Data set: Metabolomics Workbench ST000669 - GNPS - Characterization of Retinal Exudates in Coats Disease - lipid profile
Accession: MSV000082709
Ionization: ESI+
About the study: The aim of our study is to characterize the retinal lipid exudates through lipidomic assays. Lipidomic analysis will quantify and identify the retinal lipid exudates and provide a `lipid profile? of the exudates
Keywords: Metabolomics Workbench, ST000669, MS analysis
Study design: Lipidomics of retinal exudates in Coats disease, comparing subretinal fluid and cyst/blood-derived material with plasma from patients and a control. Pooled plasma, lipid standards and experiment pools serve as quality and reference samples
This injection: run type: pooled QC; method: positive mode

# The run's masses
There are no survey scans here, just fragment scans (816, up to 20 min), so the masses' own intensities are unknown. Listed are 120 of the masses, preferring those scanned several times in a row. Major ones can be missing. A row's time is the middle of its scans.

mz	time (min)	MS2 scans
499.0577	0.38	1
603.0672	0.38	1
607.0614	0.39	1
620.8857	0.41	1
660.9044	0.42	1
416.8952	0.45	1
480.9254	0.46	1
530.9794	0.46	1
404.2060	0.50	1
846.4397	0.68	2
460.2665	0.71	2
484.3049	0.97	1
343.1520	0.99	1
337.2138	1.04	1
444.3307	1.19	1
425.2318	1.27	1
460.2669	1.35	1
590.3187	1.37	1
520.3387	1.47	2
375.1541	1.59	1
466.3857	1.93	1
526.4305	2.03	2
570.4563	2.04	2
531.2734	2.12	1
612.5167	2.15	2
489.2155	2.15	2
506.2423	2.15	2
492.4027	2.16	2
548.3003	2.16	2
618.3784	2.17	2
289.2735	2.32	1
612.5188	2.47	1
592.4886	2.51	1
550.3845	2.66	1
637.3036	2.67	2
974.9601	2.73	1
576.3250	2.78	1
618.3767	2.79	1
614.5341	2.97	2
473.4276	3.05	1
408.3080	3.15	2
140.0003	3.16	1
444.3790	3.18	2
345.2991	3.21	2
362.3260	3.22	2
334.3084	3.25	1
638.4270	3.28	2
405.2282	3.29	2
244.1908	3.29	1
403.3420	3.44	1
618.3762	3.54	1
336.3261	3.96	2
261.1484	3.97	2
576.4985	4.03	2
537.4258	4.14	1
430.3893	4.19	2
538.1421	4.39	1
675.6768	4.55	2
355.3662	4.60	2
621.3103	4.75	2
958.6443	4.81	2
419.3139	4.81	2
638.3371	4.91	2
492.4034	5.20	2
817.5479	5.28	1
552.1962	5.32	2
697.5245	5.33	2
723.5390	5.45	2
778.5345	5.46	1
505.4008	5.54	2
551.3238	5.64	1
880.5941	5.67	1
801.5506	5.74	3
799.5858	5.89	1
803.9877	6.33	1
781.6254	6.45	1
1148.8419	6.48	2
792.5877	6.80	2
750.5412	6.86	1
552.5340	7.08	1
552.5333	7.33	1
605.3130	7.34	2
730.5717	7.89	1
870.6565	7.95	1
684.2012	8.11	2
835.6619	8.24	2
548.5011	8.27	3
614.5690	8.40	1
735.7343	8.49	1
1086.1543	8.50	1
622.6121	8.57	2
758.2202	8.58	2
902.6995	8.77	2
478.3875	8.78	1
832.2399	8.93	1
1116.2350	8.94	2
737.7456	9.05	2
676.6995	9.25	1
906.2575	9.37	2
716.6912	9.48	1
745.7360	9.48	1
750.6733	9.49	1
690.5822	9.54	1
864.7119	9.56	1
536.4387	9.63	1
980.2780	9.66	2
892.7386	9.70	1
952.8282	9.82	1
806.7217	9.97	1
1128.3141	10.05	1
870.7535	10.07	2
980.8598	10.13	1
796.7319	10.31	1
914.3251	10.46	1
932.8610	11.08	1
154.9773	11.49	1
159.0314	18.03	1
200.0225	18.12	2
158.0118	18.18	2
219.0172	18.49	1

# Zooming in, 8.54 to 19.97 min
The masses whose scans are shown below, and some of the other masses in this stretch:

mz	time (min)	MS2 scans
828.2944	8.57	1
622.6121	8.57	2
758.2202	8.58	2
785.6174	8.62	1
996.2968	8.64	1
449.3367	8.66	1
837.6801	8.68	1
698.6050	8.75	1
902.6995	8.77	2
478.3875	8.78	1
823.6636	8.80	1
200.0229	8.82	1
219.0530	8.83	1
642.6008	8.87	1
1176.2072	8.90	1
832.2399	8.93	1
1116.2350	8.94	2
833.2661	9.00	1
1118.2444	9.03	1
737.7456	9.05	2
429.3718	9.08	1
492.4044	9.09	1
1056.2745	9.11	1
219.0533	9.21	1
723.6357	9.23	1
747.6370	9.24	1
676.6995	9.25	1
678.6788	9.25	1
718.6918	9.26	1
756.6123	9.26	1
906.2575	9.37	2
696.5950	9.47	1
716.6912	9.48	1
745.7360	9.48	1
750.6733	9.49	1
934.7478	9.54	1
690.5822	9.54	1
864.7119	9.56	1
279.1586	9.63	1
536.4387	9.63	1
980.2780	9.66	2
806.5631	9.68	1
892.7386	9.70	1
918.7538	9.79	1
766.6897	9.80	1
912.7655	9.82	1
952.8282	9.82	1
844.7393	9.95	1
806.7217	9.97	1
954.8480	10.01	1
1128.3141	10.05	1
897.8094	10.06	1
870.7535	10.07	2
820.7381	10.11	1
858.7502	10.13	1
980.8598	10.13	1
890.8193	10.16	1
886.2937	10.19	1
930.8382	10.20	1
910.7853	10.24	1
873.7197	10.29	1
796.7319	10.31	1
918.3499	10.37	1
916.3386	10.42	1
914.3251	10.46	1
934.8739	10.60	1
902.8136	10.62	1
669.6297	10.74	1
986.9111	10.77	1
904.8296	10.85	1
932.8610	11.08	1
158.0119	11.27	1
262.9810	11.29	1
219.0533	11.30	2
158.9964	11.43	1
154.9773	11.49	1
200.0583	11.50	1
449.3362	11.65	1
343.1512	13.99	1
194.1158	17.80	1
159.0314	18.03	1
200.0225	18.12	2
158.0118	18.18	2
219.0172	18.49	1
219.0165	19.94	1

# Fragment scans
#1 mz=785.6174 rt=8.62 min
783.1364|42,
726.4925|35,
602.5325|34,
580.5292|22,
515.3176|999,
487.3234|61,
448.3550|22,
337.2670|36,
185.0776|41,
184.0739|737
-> Ion formula probably C44H86N2O7P+.

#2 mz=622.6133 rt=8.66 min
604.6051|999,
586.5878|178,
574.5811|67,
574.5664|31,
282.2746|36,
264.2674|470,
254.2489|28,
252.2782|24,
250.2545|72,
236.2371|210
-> Tentatively the lipid Cer 40:1;O2 (C40H79NO3, [M+H]+).
Peak formulas, by exact mass: 236.2371 = C16H30N+; 250.2545 = C17H32N+; 264.2674 = C18H34N+; 604.6051 = C40H78NO2+ (H2O lost)

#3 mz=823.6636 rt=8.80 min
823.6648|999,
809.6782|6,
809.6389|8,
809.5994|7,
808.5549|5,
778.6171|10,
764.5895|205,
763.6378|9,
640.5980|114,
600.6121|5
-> Ion C46H93N2NaO6P+, likely [M+Na]+ of C46H93N2O6P; structure open.
Peak formulas, by exact mass: 763.6378 = C45H89NaO5P+ (CH4N2O lost); 764.5895 = C43H84NNaO6P+ (C3H9N lost); 823.6648 = C46H93N2NaO6P+ (precursor)

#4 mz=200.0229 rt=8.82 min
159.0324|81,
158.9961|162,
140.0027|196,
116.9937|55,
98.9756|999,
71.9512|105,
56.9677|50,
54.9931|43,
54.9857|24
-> Probably not a sample metabolite as such: calcium adduct ion, CaC6H10NO4+.

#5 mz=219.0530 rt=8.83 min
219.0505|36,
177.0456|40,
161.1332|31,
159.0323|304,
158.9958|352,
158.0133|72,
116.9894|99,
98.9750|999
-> Reads as metal adduct ion.

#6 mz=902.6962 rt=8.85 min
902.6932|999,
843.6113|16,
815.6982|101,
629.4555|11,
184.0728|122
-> Ion formula probably C54H97NO7P+. A better scan would help confirm this.
Peak formulas, by exact mass: 184.0728 = C5H15NO4P+; 629.4555 = C35H66O7P+; 902.6932 = C54H97NO7P+ (precursor)

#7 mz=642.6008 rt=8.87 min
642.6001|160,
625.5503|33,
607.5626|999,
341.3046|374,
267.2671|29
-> Ion formula probably C39H80NO5+.
Peak formulas, by exact mass: 341.3046 = C21H41O3+; 607.5626 = C39H75O4+ (H2O + NH3 lost); 642.6001 = C39H80NO5+ (precursor)

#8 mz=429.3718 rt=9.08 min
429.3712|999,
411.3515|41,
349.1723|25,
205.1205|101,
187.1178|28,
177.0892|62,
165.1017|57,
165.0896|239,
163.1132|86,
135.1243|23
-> Ion formula probably C29H49O2+. This spectrum alone may not be enough to confirm it.

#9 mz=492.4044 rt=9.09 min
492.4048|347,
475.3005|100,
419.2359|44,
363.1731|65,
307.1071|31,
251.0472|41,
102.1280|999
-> By mass alone: 102.1280 C6H16N+. Tentative formulas, best first: C30H54NO4+, score 0.46. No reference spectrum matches.

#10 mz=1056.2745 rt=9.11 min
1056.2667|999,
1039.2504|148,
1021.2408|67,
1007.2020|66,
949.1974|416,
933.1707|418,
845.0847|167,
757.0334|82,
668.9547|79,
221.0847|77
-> Precursor loses NH3 to 1039.2504, H2O + NH3 to 1021.2408. Formula: undetermined. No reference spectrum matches.

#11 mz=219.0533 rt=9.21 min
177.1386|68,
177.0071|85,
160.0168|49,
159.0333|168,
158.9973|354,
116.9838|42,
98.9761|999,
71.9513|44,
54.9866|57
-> Reads as metal adduct ion.

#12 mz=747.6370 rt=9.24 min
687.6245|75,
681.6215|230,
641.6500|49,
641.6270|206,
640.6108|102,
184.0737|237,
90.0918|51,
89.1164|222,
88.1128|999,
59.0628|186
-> Ion formula probably C49H83N2O3+. Another ion of the same compound would help confirm this.

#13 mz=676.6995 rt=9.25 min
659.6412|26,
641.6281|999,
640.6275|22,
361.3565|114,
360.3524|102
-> Reads as inorganic or metal-containing ion.

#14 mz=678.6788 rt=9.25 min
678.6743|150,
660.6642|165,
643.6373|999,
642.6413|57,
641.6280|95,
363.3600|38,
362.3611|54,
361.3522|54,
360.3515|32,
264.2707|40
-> Tentatively the lipid Cer 44:1;O2 (C44H87NO3, [M+H]+).
Peak formulas, by exact mass: 264.2707 = C18H34N+; 643.6373 = C44H83O2+ (H2O + NH3 lost); 660.6642 = C44H86NO2+ (H2O lost); 678.6743 = C44H88NO3+ (precursor)

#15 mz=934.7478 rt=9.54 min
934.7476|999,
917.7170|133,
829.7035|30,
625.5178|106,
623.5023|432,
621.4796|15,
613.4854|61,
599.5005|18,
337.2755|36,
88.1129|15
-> Ion C59H100NO7+, likely [M+NH4]+ of C59H96O7; structure open.
Peak formulas, by exact mass: 337.2755 = C21H37O3+; 599.5005 = C39H67O4+; 613.4854 = C39H65O5+; 623.5023 = C41H67O4+; 625.5178 = C41H69O4+; 829.7035 = C56H93O4+; 934.7476 = C59H100NO7+ (precursor)

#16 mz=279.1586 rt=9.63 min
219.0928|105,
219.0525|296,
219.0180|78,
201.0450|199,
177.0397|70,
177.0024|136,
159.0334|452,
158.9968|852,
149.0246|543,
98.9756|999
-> Probably not a sample metabolite as such: calcium adduct ion, CaC10H27N2O4+.

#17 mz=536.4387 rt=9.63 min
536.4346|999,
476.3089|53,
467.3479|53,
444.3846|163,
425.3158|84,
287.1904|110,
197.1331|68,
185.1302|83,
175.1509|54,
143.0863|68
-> By mass alone: 143.0863 C11H11+. Formula: undetermined. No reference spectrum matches.

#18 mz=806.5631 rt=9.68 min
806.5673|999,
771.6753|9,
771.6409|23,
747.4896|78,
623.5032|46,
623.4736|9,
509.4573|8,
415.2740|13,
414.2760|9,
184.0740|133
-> Ion C46H81NO8P+, likely [M+H]+ of C46H80NO8P; structure open.
Peak formulas, by exact mass: 184.0740 = C5H15NO4P+; 414.2760 = C22H41NO4P+; 509.4573 = C32H61O4+; 806.5673 = C46H81NO8P+ (precursor)

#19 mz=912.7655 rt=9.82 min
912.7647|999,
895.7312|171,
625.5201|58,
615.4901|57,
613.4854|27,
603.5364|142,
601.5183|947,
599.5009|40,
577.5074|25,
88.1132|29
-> Ion formula probably C57H102NO7+.
Peak formulas, by exact mass: 599.5009 = C39H67O4+; 601.5183 = C39H69O4+; 603.5364 = C39H71O4+; 625.5201 = C41H69O4+; 912.7647 = C57H102NO7+ (precursor)

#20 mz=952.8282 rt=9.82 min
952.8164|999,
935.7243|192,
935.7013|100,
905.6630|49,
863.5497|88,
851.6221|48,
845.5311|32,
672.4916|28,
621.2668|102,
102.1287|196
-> Ion formula probably C61H110NO6+.

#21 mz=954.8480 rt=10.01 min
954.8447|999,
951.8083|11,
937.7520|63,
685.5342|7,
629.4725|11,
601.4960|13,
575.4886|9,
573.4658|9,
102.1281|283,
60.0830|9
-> Ion formula probably C61H112NO6+.

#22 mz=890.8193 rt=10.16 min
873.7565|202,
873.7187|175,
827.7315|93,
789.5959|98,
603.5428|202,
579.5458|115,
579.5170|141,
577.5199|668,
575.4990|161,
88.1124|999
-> Composition C56H108NO6+; not identified further. Class: Glycerolipids. A better scan would help confirm this.
Peak formulas, by exact mass: 577.5199 = C37H69O4+

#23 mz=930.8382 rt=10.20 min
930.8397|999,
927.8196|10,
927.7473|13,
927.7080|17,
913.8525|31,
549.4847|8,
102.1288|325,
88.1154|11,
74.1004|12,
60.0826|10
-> Ion formula probably C59H110NO6+. The selected precursor is its M+2 isotope peak.

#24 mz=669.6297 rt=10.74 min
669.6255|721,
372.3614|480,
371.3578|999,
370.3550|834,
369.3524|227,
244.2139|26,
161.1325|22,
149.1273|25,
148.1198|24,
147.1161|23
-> Tentative formulas, best first: C44H81N2O2+, score 0.19. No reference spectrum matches.

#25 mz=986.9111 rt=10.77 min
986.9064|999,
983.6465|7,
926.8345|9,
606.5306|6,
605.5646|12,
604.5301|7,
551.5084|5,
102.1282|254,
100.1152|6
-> Ion formula probably C63H120NO6+.

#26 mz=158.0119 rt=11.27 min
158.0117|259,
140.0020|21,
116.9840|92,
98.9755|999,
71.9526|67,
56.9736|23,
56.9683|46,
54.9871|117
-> Reads as inorganic or metal-containing ion.

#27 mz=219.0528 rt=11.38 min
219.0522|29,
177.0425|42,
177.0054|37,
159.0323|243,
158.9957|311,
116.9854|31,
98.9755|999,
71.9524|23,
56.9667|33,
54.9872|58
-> Reads as metal adduct ion.

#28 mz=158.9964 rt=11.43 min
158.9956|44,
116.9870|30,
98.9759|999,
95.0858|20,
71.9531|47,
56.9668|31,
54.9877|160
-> Reads as inorganic or metal-containing ion.

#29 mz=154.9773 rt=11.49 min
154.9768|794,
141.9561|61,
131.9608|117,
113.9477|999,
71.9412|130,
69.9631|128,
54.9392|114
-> Reads as inorganic or metal-containing ion.

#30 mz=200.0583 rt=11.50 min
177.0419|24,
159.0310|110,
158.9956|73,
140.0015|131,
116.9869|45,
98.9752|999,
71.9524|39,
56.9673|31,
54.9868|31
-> Probably not a sample metabolite as such: calcium adduct ion, CaC7H14NO3+.

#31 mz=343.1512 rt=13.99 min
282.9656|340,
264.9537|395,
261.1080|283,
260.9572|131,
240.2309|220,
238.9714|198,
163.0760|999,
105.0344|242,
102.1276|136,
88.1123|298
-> By mass alone: 102.1276 C6H16N+, 88.1123 C5H14N+. Formula: undetermined. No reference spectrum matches.

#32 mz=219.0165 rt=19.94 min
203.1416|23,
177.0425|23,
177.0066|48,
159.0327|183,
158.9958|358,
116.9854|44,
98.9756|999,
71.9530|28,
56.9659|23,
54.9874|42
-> Reads as metal adduct ion.

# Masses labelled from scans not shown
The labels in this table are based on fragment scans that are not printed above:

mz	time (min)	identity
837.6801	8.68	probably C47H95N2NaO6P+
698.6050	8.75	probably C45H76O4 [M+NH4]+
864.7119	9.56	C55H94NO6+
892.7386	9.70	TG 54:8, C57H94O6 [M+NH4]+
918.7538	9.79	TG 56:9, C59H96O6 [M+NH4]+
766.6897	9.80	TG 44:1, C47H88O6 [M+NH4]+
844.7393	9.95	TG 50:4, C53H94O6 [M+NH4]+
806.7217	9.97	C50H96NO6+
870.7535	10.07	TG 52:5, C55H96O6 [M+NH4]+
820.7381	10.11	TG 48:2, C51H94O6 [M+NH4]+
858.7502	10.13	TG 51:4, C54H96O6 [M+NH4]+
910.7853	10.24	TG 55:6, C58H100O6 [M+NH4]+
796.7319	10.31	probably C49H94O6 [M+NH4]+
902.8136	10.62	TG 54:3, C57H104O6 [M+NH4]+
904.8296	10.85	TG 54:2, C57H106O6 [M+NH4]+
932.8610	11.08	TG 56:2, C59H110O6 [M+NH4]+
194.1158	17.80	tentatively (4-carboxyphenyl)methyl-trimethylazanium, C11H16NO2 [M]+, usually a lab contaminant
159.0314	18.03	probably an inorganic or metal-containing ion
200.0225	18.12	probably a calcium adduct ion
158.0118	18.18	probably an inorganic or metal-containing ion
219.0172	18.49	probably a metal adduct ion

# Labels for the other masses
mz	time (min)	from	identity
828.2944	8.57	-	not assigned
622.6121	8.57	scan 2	tentatively Cer 40:1;O2, C40H79NO3 [M+H]+
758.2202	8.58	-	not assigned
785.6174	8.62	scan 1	tentatively C44H86N2O7P+
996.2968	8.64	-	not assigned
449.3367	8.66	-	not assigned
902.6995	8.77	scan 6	tentatively C54H97NO7P+
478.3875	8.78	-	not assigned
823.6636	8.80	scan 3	probably C46H93N2O6P [M+Na]+
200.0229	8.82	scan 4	probably a calcium adduct ion
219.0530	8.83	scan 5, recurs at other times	probably a metal adduct ion (perhaps background, or a peak's tail)
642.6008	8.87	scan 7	tentatively C39H80NO5+
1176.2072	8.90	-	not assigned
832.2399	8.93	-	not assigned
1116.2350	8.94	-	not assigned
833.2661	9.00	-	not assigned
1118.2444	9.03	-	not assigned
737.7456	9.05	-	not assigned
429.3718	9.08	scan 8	tentatively C29H49O2+
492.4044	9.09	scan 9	not assigned
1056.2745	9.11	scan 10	not assigned
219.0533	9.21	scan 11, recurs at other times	probably a metal adduct ion (perhaps background, or a peak's tail)
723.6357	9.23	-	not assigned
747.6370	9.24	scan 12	tentatively C49H83N2O3+
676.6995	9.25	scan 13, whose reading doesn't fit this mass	not assigned
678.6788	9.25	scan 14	tentatively Cer 44:1;O2, C44H87NO3 [M+H]+
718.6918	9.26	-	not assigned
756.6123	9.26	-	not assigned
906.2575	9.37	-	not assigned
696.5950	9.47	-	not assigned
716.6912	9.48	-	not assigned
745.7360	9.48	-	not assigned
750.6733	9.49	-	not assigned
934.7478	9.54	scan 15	probably C59H96O7 [M+NH4]+
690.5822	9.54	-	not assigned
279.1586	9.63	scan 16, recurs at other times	probably a calcium adduct ion (perhaps background, or a peak's tail)
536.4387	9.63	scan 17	not assigned
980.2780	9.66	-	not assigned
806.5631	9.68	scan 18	probably C46H80NO8P [M+H]+
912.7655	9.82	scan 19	tentatively C57H102NO7+
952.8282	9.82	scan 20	tentatively C61H110NO6+
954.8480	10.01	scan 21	tentatively C61H112NO6+
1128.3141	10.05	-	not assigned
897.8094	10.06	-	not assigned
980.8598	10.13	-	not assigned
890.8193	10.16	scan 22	probably C56H108NO6+
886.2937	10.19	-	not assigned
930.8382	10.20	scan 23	perhaps an isotope peak of C59H110NO6+
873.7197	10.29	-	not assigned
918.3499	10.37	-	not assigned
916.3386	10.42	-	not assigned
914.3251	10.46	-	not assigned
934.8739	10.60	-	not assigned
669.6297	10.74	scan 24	not assigned
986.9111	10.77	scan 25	tentatively C63H120NO6+
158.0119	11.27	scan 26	probably an inorganic or metal-containing ion
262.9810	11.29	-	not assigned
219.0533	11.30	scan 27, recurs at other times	probably a metal adduct ion (perhaps background, or a peak's tail)
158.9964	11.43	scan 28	probably an inorganic or metal-containing ion
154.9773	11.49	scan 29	probably an inorganic or metal-containing ion
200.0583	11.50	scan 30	probably a calcium adduct ion
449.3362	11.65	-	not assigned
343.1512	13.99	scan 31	not assigned
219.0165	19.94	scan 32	probably a metal adduct ion